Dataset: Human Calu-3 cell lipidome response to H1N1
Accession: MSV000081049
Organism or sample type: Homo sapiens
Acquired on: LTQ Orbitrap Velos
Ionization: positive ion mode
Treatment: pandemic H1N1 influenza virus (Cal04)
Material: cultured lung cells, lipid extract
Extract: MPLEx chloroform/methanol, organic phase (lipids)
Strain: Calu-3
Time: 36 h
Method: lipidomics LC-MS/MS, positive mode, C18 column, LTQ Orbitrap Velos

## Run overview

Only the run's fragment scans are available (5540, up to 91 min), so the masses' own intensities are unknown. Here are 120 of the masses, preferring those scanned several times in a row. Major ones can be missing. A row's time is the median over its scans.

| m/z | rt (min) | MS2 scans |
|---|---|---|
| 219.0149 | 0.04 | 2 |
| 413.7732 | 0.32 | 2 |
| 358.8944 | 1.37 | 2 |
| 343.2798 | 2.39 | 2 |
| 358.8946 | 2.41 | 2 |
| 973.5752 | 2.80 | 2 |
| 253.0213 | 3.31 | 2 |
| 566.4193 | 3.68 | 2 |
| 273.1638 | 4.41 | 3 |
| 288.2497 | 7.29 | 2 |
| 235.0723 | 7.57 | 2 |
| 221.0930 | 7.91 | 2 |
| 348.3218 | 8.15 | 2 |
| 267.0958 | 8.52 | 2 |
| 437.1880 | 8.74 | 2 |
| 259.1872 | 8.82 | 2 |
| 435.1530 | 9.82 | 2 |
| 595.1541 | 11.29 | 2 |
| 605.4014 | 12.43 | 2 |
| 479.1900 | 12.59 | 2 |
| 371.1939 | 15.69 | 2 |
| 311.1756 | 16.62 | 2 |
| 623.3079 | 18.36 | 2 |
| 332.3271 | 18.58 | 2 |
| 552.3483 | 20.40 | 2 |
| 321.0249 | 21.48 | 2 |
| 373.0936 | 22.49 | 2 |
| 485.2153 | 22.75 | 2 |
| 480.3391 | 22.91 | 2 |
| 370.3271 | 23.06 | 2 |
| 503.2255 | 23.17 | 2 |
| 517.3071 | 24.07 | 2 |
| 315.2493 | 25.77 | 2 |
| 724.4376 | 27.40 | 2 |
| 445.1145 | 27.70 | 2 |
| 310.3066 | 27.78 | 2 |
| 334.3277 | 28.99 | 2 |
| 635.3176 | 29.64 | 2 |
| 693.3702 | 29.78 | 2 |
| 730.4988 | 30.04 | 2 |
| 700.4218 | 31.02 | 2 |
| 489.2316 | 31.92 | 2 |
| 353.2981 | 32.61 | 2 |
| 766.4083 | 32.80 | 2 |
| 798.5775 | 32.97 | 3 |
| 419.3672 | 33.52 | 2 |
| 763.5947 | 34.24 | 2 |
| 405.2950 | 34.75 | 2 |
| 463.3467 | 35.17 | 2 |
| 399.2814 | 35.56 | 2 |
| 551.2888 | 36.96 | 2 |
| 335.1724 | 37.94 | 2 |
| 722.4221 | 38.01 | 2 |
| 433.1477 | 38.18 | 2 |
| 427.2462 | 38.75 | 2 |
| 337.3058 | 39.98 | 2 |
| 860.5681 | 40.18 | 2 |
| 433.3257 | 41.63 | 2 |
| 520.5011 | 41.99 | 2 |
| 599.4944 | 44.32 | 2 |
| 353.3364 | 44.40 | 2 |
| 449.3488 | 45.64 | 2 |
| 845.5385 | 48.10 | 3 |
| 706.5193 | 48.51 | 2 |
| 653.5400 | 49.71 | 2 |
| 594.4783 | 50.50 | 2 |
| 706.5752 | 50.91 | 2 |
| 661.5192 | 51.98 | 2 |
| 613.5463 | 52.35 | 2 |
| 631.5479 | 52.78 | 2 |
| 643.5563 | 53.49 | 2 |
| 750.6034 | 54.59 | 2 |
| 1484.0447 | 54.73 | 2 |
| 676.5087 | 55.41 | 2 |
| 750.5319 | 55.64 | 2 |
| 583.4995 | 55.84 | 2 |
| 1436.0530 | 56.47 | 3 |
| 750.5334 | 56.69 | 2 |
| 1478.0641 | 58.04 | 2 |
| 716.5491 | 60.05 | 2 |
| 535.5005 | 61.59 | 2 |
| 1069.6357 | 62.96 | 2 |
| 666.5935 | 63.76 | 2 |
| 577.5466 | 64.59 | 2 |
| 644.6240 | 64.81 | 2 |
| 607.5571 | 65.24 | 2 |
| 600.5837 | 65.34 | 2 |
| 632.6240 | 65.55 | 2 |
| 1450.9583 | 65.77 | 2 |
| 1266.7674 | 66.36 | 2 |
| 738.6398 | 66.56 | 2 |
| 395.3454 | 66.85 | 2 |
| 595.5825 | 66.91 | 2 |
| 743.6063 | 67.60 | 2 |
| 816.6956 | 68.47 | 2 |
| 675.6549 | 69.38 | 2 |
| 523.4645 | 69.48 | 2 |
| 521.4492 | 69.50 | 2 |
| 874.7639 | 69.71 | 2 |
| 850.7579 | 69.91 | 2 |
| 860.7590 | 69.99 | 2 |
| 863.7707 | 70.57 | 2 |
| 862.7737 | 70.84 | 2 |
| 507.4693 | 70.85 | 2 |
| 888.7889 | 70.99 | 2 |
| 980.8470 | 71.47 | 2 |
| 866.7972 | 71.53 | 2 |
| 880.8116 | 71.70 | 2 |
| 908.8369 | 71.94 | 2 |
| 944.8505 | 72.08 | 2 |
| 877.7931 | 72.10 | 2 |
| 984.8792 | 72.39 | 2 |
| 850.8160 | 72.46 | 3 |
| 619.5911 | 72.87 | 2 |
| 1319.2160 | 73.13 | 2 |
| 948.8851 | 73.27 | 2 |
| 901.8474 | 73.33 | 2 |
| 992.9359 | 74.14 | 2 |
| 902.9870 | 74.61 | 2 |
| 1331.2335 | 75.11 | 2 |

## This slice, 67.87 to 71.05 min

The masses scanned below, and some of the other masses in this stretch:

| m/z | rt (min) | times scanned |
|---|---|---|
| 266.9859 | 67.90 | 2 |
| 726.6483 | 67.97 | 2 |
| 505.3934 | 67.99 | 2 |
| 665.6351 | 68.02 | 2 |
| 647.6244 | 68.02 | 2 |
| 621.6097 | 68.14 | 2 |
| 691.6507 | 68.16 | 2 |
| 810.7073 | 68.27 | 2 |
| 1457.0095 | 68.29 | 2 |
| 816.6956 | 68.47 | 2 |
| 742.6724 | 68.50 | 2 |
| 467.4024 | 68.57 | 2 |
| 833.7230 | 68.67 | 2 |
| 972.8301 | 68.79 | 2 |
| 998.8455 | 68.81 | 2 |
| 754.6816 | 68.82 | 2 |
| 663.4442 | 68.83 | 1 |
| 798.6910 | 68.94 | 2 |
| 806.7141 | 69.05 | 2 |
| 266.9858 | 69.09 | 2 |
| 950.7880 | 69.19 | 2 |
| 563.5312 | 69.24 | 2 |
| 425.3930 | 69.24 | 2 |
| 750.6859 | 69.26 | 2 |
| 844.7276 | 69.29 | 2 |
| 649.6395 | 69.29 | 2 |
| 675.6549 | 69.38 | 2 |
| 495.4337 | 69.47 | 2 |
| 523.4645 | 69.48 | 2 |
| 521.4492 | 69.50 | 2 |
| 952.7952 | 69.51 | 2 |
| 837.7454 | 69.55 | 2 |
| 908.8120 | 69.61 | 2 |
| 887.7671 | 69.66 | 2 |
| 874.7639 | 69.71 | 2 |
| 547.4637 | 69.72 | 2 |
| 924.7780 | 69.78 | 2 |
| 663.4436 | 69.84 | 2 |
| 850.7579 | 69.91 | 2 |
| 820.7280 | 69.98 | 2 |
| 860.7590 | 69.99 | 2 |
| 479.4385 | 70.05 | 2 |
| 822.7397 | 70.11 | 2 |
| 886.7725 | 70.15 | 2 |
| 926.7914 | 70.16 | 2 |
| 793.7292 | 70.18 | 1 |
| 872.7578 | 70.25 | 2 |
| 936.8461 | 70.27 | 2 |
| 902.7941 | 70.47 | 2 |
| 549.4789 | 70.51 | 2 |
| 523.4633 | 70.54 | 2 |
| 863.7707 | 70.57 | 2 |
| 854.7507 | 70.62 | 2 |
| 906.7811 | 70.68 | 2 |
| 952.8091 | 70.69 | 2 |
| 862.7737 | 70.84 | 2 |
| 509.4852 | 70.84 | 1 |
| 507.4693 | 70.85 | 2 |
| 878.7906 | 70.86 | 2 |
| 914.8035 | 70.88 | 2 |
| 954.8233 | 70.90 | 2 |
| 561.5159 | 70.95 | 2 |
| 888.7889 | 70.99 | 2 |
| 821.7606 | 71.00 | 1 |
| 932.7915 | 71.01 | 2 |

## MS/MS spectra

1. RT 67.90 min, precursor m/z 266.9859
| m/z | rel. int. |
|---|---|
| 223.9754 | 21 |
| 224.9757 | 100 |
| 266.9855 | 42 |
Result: Likely inorganic or metal-containing ion.

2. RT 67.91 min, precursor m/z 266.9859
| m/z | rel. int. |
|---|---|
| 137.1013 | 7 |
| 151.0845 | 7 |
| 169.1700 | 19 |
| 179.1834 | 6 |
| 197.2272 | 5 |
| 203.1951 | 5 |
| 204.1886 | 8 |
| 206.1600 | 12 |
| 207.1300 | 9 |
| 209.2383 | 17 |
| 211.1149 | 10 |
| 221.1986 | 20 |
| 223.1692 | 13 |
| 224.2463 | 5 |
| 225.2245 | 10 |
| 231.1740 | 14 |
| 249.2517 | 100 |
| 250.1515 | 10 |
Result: Likely inorganic or metal-containing ion. This scan alone may not settle the call.

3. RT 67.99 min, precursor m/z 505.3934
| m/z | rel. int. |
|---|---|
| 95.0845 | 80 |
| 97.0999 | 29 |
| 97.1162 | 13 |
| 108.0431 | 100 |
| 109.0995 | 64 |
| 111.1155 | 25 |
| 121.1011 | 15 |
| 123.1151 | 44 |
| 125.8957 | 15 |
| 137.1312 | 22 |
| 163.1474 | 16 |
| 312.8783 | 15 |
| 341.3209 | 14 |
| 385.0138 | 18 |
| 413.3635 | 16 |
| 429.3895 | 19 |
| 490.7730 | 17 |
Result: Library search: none. No formula scored well. Fragments with one fitting formula: 163.1474 C12H19+, 121.1011 C9H13+.

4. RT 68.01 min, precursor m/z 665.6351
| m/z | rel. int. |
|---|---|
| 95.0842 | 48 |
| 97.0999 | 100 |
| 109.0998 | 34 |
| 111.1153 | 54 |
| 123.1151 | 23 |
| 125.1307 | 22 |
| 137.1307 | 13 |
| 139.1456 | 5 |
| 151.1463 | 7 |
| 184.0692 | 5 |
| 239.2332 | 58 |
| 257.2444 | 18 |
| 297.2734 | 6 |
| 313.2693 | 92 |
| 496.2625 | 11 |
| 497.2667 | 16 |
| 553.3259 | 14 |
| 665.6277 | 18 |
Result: Likely inorganic or metal-containing ion. This scan alone may not settle the call.

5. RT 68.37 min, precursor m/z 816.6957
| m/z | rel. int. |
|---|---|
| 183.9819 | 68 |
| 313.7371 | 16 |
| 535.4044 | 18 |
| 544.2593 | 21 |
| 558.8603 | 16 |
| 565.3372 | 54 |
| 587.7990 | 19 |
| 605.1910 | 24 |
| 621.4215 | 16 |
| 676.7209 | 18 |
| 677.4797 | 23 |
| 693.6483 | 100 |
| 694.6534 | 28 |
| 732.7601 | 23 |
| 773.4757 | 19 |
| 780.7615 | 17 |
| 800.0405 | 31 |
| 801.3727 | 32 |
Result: Ion formula probably C46H95N3O6P+. This scan alone may not settle the call. Much of the strong signal is not assigned to this ion.

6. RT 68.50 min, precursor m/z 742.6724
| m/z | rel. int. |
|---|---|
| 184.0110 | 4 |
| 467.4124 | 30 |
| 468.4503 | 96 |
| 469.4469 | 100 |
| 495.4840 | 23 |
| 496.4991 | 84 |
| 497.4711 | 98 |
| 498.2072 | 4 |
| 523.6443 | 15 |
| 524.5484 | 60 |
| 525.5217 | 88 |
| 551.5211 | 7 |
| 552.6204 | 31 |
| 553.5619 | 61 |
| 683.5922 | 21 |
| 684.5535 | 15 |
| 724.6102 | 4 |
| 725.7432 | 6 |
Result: Ion formula probably C48H88NO4+.
Peaks:
- 551.5211 C39H67O+
- 525.5217 C34H69O3+
- 497.4711 C35H61O+
- 496.4991 C36H64+•
- 467.4124 C32H53NO+•

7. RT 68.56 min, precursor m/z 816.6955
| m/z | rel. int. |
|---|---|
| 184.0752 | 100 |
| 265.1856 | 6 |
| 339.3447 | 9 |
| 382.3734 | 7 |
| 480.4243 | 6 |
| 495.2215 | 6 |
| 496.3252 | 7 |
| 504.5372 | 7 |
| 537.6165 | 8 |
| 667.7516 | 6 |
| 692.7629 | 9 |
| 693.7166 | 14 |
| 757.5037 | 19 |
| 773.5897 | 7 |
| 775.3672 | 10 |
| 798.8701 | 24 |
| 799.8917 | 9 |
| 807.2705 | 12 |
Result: Probably SM 41:2;O2, C46H91N2O6P, as [M+NH4]+.
Peaks:
- 184.0752 C12H10NO+

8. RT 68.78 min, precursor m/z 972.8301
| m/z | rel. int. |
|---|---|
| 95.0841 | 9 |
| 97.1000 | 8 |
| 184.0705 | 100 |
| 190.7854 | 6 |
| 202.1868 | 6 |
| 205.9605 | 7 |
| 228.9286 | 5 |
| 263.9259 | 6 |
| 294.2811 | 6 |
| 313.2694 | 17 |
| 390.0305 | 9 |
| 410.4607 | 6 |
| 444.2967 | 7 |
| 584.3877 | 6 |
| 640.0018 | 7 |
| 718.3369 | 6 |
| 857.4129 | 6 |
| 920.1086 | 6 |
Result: Ion formula probably C57H115NO8P+. This scan alone may not settle the call.

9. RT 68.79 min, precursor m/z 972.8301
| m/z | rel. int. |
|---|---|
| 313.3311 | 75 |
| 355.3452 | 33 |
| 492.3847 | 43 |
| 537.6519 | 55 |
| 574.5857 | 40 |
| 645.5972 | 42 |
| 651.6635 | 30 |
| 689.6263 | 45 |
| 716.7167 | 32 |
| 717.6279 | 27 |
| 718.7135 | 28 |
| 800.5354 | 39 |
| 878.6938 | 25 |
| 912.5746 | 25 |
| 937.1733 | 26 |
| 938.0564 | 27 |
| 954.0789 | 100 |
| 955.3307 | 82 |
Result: Ion formula probably C57H115NO8P+. This scan alone may not settle the call.

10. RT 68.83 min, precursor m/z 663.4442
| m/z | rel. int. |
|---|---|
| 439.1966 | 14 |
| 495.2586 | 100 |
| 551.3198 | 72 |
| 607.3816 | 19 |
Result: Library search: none. Tentative formulas, best first: C38H63O9+, score 0.13. Precursor loses C4H8 to 607.3816.

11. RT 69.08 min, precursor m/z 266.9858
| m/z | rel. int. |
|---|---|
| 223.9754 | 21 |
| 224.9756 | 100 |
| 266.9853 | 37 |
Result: Likely inorganic or metal-containing ion.

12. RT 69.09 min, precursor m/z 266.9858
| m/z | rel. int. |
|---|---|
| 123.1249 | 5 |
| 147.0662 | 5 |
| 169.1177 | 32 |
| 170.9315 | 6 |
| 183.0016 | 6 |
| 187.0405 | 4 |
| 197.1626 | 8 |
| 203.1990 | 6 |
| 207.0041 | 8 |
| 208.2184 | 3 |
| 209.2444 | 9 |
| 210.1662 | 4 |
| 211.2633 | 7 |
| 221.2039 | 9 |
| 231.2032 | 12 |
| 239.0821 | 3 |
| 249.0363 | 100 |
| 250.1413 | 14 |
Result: Likely inorganic or metal-containing ion. This scan alone may not settle the call.

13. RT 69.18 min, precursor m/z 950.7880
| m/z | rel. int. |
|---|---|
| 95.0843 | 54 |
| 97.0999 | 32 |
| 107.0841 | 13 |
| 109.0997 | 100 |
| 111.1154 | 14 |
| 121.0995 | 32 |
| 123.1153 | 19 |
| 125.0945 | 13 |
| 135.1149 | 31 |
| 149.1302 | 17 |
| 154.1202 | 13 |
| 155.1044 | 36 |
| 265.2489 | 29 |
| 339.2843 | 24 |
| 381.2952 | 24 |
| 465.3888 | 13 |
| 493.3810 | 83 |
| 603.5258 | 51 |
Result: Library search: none. No formula scored well.

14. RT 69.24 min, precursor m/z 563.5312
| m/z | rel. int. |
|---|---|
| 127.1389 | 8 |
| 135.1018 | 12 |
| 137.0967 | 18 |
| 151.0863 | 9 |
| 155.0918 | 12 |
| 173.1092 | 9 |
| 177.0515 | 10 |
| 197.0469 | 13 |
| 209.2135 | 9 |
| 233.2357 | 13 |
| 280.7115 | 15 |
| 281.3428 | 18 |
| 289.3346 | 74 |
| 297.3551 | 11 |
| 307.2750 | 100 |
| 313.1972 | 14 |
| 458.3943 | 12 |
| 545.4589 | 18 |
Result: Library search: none. No formula scored well. Fragments with one fitting formula: 137.0967 C9H13O+, 135.1018 C6H15O3+.

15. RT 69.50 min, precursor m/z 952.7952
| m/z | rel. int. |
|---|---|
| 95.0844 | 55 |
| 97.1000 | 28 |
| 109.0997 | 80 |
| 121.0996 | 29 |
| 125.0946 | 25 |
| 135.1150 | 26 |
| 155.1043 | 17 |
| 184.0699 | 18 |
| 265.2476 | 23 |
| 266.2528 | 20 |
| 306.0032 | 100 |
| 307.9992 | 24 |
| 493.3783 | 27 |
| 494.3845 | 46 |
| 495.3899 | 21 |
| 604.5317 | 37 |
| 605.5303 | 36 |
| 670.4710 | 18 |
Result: Ion formula probably C60H106NO7+.

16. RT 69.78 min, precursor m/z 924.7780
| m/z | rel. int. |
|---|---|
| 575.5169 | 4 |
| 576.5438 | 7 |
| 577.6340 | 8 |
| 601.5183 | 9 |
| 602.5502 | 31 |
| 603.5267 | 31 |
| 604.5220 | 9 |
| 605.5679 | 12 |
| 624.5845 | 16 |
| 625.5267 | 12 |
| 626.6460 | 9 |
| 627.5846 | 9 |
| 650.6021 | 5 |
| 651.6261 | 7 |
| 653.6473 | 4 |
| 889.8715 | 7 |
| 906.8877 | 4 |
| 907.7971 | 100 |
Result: Ion formula probably C55H107NO7P+.

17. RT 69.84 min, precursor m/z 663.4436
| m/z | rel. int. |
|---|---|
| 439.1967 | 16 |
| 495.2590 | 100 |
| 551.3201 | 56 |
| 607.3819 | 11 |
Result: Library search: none. Tentative formulas, best first: C38H63O9+, score 0.14. Precursor loses C4H8 to 607.3819.

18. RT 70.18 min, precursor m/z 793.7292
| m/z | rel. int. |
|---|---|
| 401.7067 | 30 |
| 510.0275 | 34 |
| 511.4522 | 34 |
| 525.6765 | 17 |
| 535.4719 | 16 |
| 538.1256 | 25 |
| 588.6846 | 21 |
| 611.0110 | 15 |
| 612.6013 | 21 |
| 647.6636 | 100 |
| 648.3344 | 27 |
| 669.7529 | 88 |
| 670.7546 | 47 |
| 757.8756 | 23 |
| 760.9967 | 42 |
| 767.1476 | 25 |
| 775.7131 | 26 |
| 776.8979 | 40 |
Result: Ion formula probably C50H97O6+. This scan alone may not settle the call.

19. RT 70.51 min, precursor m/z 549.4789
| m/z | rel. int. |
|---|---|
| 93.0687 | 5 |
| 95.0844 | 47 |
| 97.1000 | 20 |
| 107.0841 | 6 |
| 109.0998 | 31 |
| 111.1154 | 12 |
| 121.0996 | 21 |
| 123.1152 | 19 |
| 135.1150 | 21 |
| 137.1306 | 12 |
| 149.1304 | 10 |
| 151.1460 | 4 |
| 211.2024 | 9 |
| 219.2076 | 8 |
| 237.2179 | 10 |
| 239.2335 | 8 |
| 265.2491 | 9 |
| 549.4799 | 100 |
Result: Ion formula probably C35H63O4+. The selected precursor is its M+2 isotope peak.

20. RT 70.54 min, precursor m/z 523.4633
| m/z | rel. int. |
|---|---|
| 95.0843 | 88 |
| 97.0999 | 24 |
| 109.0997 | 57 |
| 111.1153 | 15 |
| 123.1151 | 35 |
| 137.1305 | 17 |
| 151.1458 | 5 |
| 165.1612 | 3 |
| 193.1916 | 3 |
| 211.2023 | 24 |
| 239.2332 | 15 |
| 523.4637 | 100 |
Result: Ion formula probably C33H61O4+. The selected precursor is its M+2 isotope peak.

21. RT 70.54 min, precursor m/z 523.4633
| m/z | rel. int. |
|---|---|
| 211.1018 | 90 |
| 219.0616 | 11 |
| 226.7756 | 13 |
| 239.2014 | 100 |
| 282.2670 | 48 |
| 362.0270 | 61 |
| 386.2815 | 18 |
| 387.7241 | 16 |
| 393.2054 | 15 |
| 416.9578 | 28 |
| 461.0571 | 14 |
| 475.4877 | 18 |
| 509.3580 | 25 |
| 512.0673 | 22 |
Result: Ion formula probably C33H61O4+. The selected precursor is its M+2 isotope peak.

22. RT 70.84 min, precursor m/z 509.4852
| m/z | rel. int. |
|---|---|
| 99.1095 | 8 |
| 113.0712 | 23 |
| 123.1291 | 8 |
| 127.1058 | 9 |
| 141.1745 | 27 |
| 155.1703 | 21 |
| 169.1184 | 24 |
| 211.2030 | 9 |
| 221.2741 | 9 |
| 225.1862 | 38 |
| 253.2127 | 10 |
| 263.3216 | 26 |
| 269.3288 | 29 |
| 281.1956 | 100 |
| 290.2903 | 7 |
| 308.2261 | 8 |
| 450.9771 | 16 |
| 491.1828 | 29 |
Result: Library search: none. No formula scored well. Fragments with one fitting formula: 113.0712 C5H9N2O+.

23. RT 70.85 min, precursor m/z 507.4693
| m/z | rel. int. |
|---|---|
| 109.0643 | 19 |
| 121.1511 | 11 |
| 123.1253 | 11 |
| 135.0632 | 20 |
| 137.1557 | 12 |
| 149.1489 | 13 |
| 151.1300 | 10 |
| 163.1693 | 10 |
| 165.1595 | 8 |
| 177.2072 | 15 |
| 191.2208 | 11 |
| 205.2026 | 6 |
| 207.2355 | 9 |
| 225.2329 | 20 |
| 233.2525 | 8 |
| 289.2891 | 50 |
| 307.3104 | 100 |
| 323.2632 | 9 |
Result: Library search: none. Tentative formulas, best first: C35H59N2+, score 0.09.

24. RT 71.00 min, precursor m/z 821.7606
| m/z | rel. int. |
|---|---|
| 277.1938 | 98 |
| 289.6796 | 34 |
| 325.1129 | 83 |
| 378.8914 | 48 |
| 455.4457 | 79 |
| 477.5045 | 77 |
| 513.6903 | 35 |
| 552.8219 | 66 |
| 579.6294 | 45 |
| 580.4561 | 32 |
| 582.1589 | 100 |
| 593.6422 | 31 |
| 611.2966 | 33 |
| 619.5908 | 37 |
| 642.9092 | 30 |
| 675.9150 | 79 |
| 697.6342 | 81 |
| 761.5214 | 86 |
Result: Ion formula probably C52H101O6+.

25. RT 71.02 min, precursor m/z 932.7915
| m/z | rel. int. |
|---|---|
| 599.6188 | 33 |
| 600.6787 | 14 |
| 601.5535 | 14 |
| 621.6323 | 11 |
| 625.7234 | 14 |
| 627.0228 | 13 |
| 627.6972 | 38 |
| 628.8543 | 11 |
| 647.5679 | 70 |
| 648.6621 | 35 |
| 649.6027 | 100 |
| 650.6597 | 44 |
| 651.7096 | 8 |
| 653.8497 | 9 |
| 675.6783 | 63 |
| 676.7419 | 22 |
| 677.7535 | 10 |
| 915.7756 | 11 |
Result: Ion formula probably C55H107NNaO8+. This ion alone may not settle the call.
Peaks:
- 677.7535 C47H97O+
- 650.6597 C44H85NNa+
- 648.6621 C43H86NO2+

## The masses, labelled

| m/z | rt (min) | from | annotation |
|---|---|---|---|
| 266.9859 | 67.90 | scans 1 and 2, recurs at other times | probably an inorganic or metal-containing ion (perhaps background, or a peak's tail) |
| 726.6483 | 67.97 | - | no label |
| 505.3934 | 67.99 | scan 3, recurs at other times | no label (perhaps background, or a peak's tail) |
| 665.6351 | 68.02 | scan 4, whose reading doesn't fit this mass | no label |
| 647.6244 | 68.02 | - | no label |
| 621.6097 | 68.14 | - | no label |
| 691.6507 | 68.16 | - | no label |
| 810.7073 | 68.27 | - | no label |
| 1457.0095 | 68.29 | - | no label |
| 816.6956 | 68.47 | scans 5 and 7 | likely SM 41:2;O2, C46H91N2O6P [M+NH4]+ |
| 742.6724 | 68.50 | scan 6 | tentatively C48H88NO4+ |
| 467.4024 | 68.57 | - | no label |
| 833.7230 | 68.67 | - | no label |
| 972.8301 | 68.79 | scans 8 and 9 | tentatively C57H115NO8P+ |
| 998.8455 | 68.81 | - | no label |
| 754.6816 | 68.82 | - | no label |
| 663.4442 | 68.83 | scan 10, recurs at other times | no label (perhaps background, or a peak's tail) |
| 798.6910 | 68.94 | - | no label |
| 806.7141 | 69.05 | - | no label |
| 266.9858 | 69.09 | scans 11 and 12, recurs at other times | probably an inorganic or metal-containing ion (perhaps background, or a peak's tail) |
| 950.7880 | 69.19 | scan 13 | no label |
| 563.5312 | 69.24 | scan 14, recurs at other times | no label (perhaps background, or a peak's tail) |
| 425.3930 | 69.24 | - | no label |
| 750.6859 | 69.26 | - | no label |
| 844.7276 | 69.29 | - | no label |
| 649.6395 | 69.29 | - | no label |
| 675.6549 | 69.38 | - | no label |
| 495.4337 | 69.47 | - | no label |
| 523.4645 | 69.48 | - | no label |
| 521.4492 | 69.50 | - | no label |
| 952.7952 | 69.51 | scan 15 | tentatively C60H106NO7+ |
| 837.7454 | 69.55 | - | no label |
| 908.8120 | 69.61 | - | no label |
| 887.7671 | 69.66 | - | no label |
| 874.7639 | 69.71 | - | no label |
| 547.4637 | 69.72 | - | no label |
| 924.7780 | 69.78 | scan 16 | tentatively C55H107NO7P+ |
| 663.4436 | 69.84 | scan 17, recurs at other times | no label (perhaps background, or a peak's tail) |
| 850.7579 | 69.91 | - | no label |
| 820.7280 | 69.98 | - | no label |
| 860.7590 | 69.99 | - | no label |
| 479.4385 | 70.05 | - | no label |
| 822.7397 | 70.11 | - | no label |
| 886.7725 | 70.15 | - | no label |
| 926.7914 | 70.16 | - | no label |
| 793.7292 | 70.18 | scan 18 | tentatively C50H97O6+ |
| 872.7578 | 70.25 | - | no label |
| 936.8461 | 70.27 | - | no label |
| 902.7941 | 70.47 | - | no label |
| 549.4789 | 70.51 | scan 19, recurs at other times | perhaps an isotope peak of C35H63O4+ (perhaps background, or a peak's tail) |
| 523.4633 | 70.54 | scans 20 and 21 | perhaps an isotope peak of C33H61O4+ |
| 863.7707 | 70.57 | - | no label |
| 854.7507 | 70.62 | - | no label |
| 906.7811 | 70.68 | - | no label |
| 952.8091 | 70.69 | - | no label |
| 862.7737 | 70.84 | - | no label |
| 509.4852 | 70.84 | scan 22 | no label |
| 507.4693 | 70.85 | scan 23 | no label |
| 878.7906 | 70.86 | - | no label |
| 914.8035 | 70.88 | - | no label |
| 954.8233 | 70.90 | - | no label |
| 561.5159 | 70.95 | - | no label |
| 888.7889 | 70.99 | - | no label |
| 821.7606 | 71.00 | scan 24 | tentatively C52H101O6+ |
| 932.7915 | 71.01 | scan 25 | tentatively C55H107NNaO8+ |